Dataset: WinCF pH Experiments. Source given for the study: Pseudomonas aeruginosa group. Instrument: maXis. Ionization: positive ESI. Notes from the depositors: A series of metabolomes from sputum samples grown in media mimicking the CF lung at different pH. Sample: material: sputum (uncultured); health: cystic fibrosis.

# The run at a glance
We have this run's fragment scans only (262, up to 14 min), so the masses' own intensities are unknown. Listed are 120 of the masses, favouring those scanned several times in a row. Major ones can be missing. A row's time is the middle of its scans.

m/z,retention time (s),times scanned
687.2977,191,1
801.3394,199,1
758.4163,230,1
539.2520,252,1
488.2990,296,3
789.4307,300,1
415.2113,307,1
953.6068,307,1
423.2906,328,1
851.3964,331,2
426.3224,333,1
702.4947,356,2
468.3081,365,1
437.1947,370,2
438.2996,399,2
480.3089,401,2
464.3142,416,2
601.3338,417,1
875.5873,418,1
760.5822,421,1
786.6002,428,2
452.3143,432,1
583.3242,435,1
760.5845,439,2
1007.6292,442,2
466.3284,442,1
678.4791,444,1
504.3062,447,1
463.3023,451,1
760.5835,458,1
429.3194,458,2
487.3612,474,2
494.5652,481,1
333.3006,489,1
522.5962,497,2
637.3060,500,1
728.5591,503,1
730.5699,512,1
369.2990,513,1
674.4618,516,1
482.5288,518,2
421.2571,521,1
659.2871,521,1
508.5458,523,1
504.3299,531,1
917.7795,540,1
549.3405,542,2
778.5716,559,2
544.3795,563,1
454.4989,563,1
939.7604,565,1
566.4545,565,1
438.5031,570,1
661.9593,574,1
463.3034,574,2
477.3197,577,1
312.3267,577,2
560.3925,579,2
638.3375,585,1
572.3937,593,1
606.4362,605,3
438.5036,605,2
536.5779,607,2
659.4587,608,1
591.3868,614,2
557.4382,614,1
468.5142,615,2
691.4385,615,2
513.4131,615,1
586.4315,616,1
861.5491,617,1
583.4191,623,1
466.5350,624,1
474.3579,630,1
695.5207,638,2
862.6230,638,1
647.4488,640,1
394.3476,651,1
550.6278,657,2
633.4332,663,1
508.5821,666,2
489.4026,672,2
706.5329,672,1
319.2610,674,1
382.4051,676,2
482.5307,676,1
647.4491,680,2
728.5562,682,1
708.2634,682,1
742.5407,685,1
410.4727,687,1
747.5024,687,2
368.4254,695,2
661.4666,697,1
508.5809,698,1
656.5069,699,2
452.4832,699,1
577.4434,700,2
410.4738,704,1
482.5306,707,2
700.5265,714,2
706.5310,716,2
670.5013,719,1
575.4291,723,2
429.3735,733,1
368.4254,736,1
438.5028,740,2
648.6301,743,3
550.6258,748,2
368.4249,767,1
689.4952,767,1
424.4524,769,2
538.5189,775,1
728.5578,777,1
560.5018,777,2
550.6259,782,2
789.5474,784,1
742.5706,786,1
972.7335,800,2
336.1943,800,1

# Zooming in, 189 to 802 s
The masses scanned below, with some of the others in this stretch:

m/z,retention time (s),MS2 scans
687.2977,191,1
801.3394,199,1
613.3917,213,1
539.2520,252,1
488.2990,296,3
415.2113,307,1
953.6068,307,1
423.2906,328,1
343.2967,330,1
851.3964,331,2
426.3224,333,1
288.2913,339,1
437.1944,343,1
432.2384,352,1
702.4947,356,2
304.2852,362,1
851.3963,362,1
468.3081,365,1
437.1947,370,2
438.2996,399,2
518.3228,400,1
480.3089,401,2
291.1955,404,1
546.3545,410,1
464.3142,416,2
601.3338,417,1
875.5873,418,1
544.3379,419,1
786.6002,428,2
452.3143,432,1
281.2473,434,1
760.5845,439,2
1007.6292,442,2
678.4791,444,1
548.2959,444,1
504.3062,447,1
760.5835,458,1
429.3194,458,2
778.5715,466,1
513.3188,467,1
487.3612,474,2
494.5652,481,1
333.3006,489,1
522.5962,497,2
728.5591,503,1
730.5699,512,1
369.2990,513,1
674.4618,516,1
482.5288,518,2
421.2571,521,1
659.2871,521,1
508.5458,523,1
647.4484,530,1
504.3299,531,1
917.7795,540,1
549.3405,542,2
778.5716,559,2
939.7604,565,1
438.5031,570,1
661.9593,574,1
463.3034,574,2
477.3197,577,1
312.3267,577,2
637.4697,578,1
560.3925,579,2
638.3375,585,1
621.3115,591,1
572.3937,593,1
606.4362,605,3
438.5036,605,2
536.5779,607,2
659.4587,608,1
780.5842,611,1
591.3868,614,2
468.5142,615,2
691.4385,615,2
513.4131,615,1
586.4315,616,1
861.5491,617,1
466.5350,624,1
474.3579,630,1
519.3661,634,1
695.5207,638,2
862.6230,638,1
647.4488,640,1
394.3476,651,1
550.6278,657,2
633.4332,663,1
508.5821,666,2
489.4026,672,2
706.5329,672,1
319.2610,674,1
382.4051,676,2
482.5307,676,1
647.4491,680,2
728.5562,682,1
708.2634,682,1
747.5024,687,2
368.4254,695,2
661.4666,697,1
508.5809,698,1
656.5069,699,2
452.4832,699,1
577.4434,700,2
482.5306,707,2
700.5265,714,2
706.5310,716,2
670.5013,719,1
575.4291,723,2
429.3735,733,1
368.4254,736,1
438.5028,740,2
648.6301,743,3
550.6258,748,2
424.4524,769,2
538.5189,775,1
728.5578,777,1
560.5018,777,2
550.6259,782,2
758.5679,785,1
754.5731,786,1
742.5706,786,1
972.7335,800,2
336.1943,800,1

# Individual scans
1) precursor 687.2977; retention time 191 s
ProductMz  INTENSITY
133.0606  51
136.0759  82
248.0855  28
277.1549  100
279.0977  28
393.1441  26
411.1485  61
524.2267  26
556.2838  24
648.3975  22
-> Ion C32H43N6O11+, likely [M+H]+ of C32H42N6O11; structure open. (p = 0.72).
Candidates for C32H42N6O11 [M+H]+, with the chance of each:
- CC(C)CC(NC(=O)C(N)Cc1ccc(O)cc1)C(=O)NC(CC(=O)O)C(=O)NC(CC(N)=O)C(=O)NC(Cc1ccc(O)cc1)C(=O)O: 20%
- CC(C)CC(NC(=O)C(N)Cc1ccc(O)cc1)C(=O)NC(Cc1ccc(O)cc1)C(=O)NC(CC(=O)O)C(=O)NC(CC(N)=O)C(=O)O: 10%
- CCC(C)C(NC(=O)C(CC(=O)O)NC(=O)C(N)Cc1ccc(O)cc1)C(=O)NC(CC(N)=O)C(=O)NC(Cc1ccc(O)cc1)C(=O)O: 8%
- CCC(C)C(NC(=O)C(Cc1ccc(O)cc1)NC(=O)C(Cc1ccc(O)cc1)NC(=O)C(N)CC(=O)O)C(=O)NC(CC(N)=O)C(=O)O: 4%
- other: 58%
Assigned peaks:
- 393.1441: C22H21N2O5+
- 277.1549: C15H21N2O3+
- 248.0855: C6H12N6O5+•
- 136.0759: C8H10NO+
- 133.0606: C4H9N2O3+

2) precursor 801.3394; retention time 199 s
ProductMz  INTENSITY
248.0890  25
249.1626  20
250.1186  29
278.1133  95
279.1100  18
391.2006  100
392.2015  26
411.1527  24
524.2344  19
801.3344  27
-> Not annotated.

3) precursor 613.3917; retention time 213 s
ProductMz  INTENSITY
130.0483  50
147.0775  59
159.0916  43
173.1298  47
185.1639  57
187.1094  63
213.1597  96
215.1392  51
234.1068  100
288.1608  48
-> Low-mass fragments fit 159.0916 C10H11N2+. Often a marker: 159.0916 (tryptophan immonium); isomers are possible.

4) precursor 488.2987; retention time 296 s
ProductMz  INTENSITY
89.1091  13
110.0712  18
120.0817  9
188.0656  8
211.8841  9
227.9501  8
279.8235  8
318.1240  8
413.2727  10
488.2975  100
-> Best ion formula, uncertain: C26H43NNaO6+. This scan alone may not settle the call.

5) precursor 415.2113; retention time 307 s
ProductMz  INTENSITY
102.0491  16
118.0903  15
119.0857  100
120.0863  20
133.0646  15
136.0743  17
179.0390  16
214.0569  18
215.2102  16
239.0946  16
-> Ion formula C24H31O6+; adduct and structure open. This scan alone may not settle the call. Much of the strong signal is not assigned to this ion.

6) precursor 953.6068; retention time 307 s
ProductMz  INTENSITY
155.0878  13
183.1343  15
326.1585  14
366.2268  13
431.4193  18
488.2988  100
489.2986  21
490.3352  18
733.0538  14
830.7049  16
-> Best ion formula, uncertain: C52H86N2NaO12+. This scan alone may not settle the call. (p = 0.73).
Assigned peaks:
- 183.1343: C9H20NaO2+

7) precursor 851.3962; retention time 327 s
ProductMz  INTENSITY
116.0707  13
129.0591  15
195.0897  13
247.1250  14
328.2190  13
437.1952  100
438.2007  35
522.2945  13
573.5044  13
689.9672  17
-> Low-mass fragments fit 116.0707 C5H10NO2+.

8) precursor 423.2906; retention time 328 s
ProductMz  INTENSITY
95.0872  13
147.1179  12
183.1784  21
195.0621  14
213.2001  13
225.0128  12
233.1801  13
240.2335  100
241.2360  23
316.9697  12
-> [M+H]+ of C20H42N2O5S; a weak lead is CCCCCCCCCCCC(=O)NCCC[N+](C)(C)CC(O)CS(=O)(=O)[O-] or something close to it.

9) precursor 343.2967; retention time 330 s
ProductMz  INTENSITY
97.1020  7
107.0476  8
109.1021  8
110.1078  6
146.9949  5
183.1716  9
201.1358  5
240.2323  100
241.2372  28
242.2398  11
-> Best ion formula, uncertain: C19H39N2O3+. (p = 0.85).
Assigned peaks:
- 240.2323: C15H30NO+
- 109.1021: C8H13+
- 97.1020: C7H13+

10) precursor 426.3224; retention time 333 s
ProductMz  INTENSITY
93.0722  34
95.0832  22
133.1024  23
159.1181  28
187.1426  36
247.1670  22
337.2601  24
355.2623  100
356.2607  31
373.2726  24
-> Ion formula C24H44NO5+; adduct and structure open.

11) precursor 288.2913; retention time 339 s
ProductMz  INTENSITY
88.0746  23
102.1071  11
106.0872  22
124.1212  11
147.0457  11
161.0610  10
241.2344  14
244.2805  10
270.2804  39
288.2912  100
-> Best ion formula, uncertain: C17H38NO2+.

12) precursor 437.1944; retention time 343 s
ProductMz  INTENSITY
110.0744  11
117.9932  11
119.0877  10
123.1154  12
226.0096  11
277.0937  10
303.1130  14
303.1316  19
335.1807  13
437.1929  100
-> Best ion formula, uncertain: C24H30NaO6+. This scan alone may not settle the call.

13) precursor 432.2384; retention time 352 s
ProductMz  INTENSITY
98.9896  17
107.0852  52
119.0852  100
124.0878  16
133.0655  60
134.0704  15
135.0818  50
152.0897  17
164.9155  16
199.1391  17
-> Best ion formula, uncertain: C24H34NO6+.

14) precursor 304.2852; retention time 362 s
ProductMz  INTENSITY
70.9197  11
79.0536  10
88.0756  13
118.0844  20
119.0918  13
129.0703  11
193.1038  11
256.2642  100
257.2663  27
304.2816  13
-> Best ion formula, uncertain: C17H38NO3+. (p = 0.81).
Assigned peaks:
- 304.2816: C17H38NO3+ (precursor)
- 256.2642: C16H34NO+
- 88.0756: C4H10NO+
- 79.0536: C6H7+

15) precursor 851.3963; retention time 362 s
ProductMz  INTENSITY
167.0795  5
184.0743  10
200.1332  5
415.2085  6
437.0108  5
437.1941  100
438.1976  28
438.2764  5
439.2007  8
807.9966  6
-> Best ion formula, uncertain: C48H60NaO12+. This scan alone may not settle the call. (p = 0.73)

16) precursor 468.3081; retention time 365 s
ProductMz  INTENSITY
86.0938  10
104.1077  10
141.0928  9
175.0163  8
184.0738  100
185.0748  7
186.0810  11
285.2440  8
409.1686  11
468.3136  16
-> Fragments are those of a lysophosphatidylcholine. Mass fits LPC 14:0, C22H46NO7P, as [M+H]+.
Assigned peaks:
- 184.0738: C5H15NO4P+
- 175.0163: C6H8O4P+
- 104.1077: C5H14NO+

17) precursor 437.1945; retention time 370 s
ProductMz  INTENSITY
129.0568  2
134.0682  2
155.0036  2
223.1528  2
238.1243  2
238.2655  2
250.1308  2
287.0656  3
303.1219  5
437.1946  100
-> Best ion formula, uncertain: C24H30NaO6+. This scan alone may not settle the call.

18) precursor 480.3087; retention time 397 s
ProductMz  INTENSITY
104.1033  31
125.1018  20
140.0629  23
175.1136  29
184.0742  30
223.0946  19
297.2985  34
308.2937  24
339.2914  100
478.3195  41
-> Ion formula C23H47NO7P+; adduct and structure open. This scan alone may not settle the call.

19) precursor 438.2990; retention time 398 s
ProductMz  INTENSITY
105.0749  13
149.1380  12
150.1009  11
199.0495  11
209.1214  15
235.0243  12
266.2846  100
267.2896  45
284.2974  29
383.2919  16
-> Ion formula C21H45NO6P+; adduct and structure open. This scan alone may not settle the call.

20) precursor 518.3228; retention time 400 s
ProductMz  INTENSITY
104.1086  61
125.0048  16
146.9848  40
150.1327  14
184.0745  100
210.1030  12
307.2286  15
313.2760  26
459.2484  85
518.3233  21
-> Ion formula C24H50NNaO7P+; adduct and structure open. (p = 0.96). Class: Glycerophospholipids.
Assigned peaks:
- 518.3233: C24H50NNaO7P+ (precursor)
- 459.2484: C21H41NaO7P+
- 313.2760: C22H35N+•
- 146.9848: C4H4O4P+

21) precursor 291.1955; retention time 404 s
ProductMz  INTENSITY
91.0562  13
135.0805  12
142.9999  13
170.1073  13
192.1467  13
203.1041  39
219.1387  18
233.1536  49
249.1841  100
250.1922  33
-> Ion formula C18H27O3+; adduct and structure open. (p = 0.94).
Assigned peaks:
- 250.1922: C16H26O2+•
- 249.1841: C16H25O2+
- 233.1536: C15H21O2+
- 219.1387: C14H19O2+
- 135.0805: C9H11O+

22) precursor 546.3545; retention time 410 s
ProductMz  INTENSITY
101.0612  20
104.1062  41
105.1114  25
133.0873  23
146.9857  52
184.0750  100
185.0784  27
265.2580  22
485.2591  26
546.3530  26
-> A weak lead: LPC 20:3, C28H52NO7P, [M+H]+.

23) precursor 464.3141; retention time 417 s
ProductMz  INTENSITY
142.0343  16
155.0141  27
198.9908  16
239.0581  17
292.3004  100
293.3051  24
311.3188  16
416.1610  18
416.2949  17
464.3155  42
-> Ion formula C23H47NO6P+; adduct and structure open. This scan alone may not settle the call.

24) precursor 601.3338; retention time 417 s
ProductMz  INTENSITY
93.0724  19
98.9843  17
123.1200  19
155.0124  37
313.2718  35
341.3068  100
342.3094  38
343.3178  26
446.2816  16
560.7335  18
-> A weak lead: LPI 18:0, C27H53O12P, [M+H]+.

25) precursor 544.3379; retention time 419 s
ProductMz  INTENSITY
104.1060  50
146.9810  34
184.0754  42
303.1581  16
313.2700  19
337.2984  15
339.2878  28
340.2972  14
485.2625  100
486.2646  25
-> A weak lead: LPC 20:4, C28H50NO7P, [M+H]+. (p = 0.57).
Assigned peaks:
- 485.2625: C25H42O7P+
- 339.2878: C21H39O3+
- 303.1581: C11H28O7P+
- 184.0754: C12H10NO+
- 104.1060: C5H14NO+

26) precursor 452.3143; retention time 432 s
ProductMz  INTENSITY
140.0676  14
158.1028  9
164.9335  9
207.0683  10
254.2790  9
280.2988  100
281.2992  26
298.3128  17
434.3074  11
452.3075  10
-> Best ion formula, uncertain: C22H47NO6P+. (p = 0.66).
Assigned peaks:
- 280.2988: C19H38N+

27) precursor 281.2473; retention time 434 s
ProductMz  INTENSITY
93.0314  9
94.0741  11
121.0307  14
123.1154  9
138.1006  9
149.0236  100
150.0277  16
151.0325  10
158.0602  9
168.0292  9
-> Best ion formula, uncertain: C18H33O2+. Much of the strong signal is not assigned to this ion.

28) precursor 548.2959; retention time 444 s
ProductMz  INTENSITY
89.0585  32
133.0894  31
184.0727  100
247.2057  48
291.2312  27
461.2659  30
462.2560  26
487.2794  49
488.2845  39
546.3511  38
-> Best ion formula, uncertain: C24H48NNaO9P+. (p = 0.57).
Assigned peaks:
- 487.2794: C23H45NaO7P+
- 462.2560: C20H42NNaO7P+
- 291.2312: C19H31O2+
- 247.2057: C17H27O+
- 133.0894: C9H11N+•

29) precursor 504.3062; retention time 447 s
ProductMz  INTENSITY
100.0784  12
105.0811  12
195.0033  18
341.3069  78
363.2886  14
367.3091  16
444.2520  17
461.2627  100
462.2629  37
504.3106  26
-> Ion formula C23H48NNaO7P+; adduct and structure open. (p = 0.96). Class: Glycerophospholipids.
Assigned peaks:
- 504.3106: C23H48NNaO7P+ (precursor)
- 461.2627: C21H43NaO7P+
- 341.3069: C21H41O3+
- 195.0033: C3H9NaO6P+

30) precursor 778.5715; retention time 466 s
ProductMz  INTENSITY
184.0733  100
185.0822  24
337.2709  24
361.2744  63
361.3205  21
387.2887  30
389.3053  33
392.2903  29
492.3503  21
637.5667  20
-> Precursor ion composition C45H81NO7P+; no structure assigned.
Assigned peaks:
- 637.5667: C40H78O3P+
- 392.2903: C20H43NO4P+
- 389.3053: C25H41O3+
- 387.2887: C25H39O3+
- 361.2744: C23H37O3+
- 185.0822: C12H11NO+•
- 184.0733: C5H15NO4P+

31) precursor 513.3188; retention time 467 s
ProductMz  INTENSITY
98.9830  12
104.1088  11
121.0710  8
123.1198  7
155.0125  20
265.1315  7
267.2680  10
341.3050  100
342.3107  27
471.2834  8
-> Likely the lipid LPG 18:0 (C24H49O9P, [M+H]+). (p = 0.74).
Assigned peaks:
- 341.3050: C21H41O3+
- 267.2680: C18H35O+
- 98.9830: H4O4P+

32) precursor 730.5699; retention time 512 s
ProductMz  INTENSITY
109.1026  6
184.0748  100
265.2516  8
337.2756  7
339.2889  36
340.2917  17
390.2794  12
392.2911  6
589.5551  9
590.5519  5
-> Ion formula C41H81NO7P+; adduct and structure open. (p = 1.00). Class: Glycerophospholipids.
Assigned peaks:
- 590.5519: C38H72NO3+
- 589.5551: C39H73O3+
- 392.2911: C20H43NO4P+
- 390.2794: C27H36NO+
- 339.2889: C21H39O3+
- 265.2516: C18H33O+
- 184.0748: C12H10NO+

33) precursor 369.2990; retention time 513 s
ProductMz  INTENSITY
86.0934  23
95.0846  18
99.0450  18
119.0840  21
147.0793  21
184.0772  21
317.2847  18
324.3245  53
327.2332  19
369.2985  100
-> Not annotated.

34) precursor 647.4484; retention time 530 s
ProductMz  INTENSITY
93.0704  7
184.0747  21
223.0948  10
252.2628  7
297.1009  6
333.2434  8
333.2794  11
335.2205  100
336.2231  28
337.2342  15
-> Best ion formula, uncertain: C36H64NaO8+. This scan alone may not settle the call. (p = 0.79).
Assigned peaks:
- 337.2342: C18H34NaO4+
- 333.2794: C22H37O2+
- 333.2434: C21H33O3+
- 93.0704: C7H9+

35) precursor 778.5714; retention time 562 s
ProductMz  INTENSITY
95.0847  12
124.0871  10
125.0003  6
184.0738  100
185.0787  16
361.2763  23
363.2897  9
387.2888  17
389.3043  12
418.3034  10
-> Ion formula C45H81NO7P+; adduct and structure open. (p = 0.96).
Assigned peaks:
- 389.3043: C25H41O3+
- 387.2888: C25H39O3+
- 363.2897: C23H39O3+
- 361.2763: C26H35N+•
- 184.0738: C5H15NO4P+
- 125.0003: C2H6O4P+
- 95.0847: C7H11+

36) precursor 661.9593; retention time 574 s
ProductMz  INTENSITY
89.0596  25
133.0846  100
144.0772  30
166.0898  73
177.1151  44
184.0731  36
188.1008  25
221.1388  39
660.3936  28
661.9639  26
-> Low-mass fragments fit 89.0596 C4H9O2+. Often a marker: 89.0596 (polyethylene glycol unit); isomers are possible.

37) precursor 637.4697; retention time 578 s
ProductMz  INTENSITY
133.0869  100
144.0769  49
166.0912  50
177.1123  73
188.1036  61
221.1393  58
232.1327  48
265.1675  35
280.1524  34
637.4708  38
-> No annotation.

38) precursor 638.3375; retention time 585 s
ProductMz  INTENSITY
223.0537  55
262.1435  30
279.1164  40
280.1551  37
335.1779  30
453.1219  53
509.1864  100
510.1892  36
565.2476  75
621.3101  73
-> Ion formula C33H54NO7P2+; adduct and structure open. (p = 0.90).
Assigned peaks:
- 621.3101: C33H51O7P2+
- 565.2476: C29H43O7P2+
- 509.1864: C25H35O7P2+
- 453.1219: C21H27O7P2+
- 280.1551: C15H22NO4+
- 279.1164: C22H15+
- 262.1435: C15H20NO3+

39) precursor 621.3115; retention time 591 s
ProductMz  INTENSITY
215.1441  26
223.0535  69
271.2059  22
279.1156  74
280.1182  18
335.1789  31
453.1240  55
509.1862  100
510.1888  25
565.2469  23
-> Ion C33H51O7P2+, likely [M+H]+ of C33H50O7P2; structure open. (p = 0.93).
Assigned peaks:
- 565.2469: C29H43O7P2+
- 509.1862: C25H35O7P2+
- 453.1240: C21H27O7P2+
- 271.2059: C19H27O+
- 215.1441: C15H19O+

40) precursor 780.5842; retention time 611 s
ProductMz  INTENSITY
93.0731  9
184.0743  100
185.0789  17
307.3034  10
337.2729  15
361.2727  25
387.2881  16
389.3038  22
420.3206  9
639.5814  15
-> Unknown.

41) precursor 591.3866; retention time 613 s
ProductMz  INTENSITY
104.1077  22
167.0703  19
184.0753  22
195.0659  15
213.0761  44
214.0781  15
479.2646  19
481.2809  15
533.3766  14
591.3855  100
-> Low-mass fragments fit 104.1077 C5H14NO+. Often a marker: 104.1077 (choline); isomers are possible.

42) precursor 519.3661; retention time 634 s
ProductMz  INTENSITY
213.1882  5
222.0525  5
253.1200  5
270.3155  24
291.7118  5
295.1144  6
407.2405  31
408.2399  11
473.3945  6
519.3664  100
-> Unknown.

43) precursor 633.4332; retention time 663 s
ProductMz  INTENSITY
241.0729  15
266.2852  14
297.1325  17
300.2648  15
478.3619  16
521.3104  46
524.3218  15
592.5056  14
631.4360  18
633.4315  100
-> Unknown.

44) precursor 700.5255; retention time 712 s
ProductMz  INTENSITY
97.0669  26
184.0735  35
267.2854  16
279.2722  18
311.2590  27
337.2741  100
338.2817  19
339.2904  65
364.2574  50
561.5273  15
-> Ion formula C39H75NO7P+; adduct and structure open. (p = 0.97). Class: Glycerophospholipids.
Assigned peaks:
- 339.2904: C21H39O3+
- 337.2741: C21H37O3+
- 311.2590: C19H35O3+
- 184.0735: C5H15NO4P+

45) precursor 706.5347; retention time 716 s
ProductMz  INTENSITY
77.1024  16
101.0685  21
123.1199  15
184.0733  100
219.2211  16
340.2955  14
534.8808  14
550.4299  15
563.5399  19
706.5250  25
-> PC 30:0, C38H76NO8P, [M+H]+; phosphatidylcholine by its class-specific fragments. Sum composition; the individual chains are not resolved.
Assigned peaks:
- 563.5399: C37H71O3+
- 184.0733: C5H15NO4P+

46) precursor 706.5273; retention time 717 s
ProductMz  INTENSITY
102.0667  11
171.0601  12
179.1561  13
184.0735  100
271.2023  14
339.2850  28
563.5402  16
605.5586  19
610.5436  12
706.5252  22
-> No confident match or formula.

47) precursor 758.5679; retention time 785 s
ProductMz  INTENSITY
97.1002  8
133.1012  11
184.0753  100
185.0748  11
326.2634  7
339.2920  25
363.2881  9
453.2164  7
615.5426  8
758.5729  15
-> Likely the lipid PC 34:2 (C42H80NO8P, [M+H]+). (p = 0.81).
Assigned peaks:
- 758.5729: C42H81NO8P+ (precursor)
- 363.2881: C23H39O3+
- 339.2920: C24H37N+•
- 184.0753: C12H10NO+
- 133.1012: C10H13+
- 97.1002: C7H13+

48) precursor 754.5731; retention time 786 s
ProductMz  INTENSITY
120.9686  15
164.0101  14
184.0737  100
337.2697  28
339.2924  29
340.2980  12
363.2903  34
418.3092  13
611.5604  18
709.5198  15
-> Best ion formula, uncertain: C43H81NO7P+. (p = 0.57). Class: Glycerophospholipids.
Assigned peaks:
- 709.5198: C41H74O7P+
- 418.3092: C22H45NO4P+
- 363.2903: C23H39O3+
- 339.2924: C24H37N+•
- 184.0737: C5H15NO4P+
- 164.0101: C4H7NO4P+
- 120.9686: C2H2O4P+

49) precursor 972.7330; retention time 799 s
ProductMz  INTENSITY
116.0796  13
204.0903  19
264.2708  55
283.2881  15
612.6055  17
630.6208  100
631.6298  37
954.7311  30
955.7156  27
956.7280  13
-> Ion formula C54H102NO13+; adduct and structure open. This scan alone may not settle the call.

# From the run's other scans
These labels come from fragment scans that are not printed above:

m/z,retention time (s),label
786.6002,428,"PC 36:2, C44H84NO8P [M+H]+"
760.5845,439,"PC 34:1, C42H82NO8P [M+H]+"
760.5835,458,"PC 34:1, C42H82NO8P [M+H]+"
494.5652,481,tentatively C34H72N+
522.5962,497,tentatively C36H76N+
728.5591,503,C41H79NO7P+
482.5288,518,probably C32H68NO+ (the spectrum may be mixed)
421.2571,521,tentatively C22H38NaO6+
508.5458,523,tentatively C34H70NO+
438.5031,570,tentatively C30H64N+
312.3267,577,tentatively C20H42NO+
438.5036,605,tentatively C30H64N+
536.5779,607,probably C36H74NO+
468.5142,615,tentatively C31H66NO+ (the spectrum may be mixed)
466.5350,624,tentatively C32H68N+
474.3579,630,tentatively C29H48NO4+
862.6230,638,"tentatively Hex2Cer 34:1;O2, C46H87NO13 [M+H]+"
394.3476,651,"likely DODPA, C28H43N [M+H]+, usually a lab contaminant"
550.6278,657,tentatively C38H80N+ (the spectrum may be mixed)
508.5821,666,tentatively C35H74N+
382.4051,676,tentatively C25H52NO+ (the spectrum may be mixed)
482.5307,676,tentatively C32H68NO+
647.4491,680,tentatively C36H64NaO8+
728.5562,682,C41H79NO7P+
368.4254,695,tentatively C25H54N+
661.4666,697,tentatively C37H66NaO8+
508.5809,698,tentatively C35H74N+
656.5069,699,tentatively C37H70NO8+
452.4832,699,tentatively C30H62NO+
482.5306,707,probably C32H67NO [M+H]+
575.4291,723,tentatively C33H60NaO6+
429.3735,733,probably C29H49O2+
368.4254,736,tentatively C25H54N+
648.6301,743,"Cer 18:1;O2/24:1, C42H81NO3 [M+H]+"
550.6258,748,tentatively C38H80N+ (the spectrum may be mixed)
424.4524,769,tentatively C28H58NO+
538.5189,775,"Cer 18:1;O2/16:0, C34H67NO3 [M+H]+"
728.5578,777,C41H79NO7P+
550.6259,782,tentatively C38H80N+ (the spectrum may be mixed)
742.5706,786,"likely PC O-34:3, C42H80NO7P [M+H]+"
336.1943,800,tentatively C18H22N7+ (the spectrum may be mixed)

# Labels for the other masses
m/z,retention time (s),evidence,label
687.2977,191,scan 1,probably C32H42N6O11 [M+H]+
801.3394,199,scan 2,unlabelled
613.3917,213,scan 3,unlabelled
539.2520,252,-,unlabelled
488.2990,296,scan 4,tentatively C26H43NNaO6+
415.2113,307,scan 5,probably C24H31O6+ (the spectrum may be mixed)
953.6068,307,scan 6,tentatively C52H86N2NaO12+
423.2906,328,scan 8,"tentatively CCCCCCCCCCCC(=O)NCCC[N+](C)(C)CC(O)CS(=O)(=O)[O-] or an isomer, C20H42N2O5S [M+H]+, usually a lab contaminant"
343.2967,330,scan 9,tentatively C19H39N2O3+
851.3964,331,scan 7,unlabelled
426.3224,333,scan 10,probably C24H44NO5+
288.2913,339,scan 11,tentatively C17H38NO2+
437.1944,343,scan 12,tentatively C24H30NaO6+
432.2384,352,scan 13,tentatively C24H34NO6+
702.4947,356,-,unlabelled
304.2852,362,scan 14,tentatively C17H38NO3+
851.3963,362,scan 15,tentatively C48H60NaO12+
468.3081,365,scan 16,"LPC 14:0, C22H46NO7P [M+H]+"
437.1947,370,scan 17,tentatively C24H30NaO6+
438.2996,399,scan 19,probably C21H45NO6P+
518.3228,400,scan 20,C24H50NNaO7P+
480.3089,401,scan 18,probably C23H47NO7P+
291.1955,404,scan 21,C18H27O3+
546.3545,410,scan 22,"tentatively LPC 20:3, C28H52NO7P [M+H]+"
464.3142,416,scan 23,probably C23H47NO6P+
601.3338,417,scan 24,"tentatively LPI 18:0, C27H53O12P [M+H]+"
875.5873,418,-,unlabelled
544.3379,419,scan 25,"tentatively LPC 20:4, C28H50NO7P [M+H]+"
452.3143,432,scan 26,tentatively C22H47NO6P+
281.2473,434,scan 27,tentatively C18H33O2+ (the spectrum may be mixed)
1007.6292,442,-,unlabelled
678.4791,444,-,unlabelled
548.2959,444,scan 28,tentatively C24H48NNaO9P+
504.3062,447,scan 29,C23H48NNaO7P+
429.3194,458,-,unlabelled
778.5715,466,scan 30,C45H81NO7P+
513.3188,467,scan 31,"likely LPG 18:0, C24H49O9P [M+H]+"
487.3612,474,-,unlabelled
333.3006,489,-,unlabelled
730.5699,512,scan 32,C41H81NO7P+
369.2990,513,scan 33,unlabelled
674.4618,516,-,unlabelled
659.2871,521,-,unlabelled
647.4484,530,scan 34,tentatively C36H64NaO8+
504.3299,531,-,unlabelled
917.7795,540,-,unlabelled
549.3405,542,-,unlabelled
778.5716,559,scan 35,C45H81NO7P+
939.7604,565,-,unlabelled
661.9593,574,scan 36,unlabelled
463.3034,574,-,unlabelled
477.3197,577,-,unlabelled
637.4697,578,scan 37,unlabelled
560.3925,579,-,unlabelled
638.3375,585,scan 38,C33H54NO7P2+
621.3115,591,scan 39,probably C33H50O7P2 [M+H]+
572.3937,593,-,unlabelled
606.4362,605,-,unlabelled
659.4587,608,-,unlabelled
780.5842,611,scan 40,unlabelled
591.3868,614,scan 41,unlabelled
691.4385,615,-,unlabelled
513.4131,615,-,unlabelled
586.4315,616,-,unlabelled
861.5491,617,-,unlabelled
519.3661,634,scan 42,unlabelled
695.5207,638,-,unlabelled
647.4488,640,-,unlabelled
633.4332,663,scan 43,unlabelled
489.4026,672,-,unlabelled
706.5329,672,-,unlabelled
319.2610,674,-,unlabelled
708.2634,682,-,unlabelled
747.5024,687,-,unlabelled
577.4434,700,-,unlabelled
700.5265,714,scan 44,C39H75NO7P+
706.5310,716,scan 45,"PC 30:0, C38H76NO8P [M+H]+"
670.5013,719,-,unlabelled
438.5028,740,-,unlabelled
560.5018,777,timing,probably [M+Na]+ of the molecule that gives 538.5189 (Cer 18:1;O2/16:0)
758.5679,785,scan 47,"likely PC 34:2, C42H80NO8P [M+H]+"
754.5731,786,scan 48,tentatively C43H81NO7P+
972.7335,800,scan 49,probably C54H102NO13+

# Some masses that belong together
- At 775 s, 2 masses probably come from one molecule, Cer 18:1;O2/16:0 (C34H67NO3): 538.5189 [M+H]+ and 560.5018 [M+Na]+.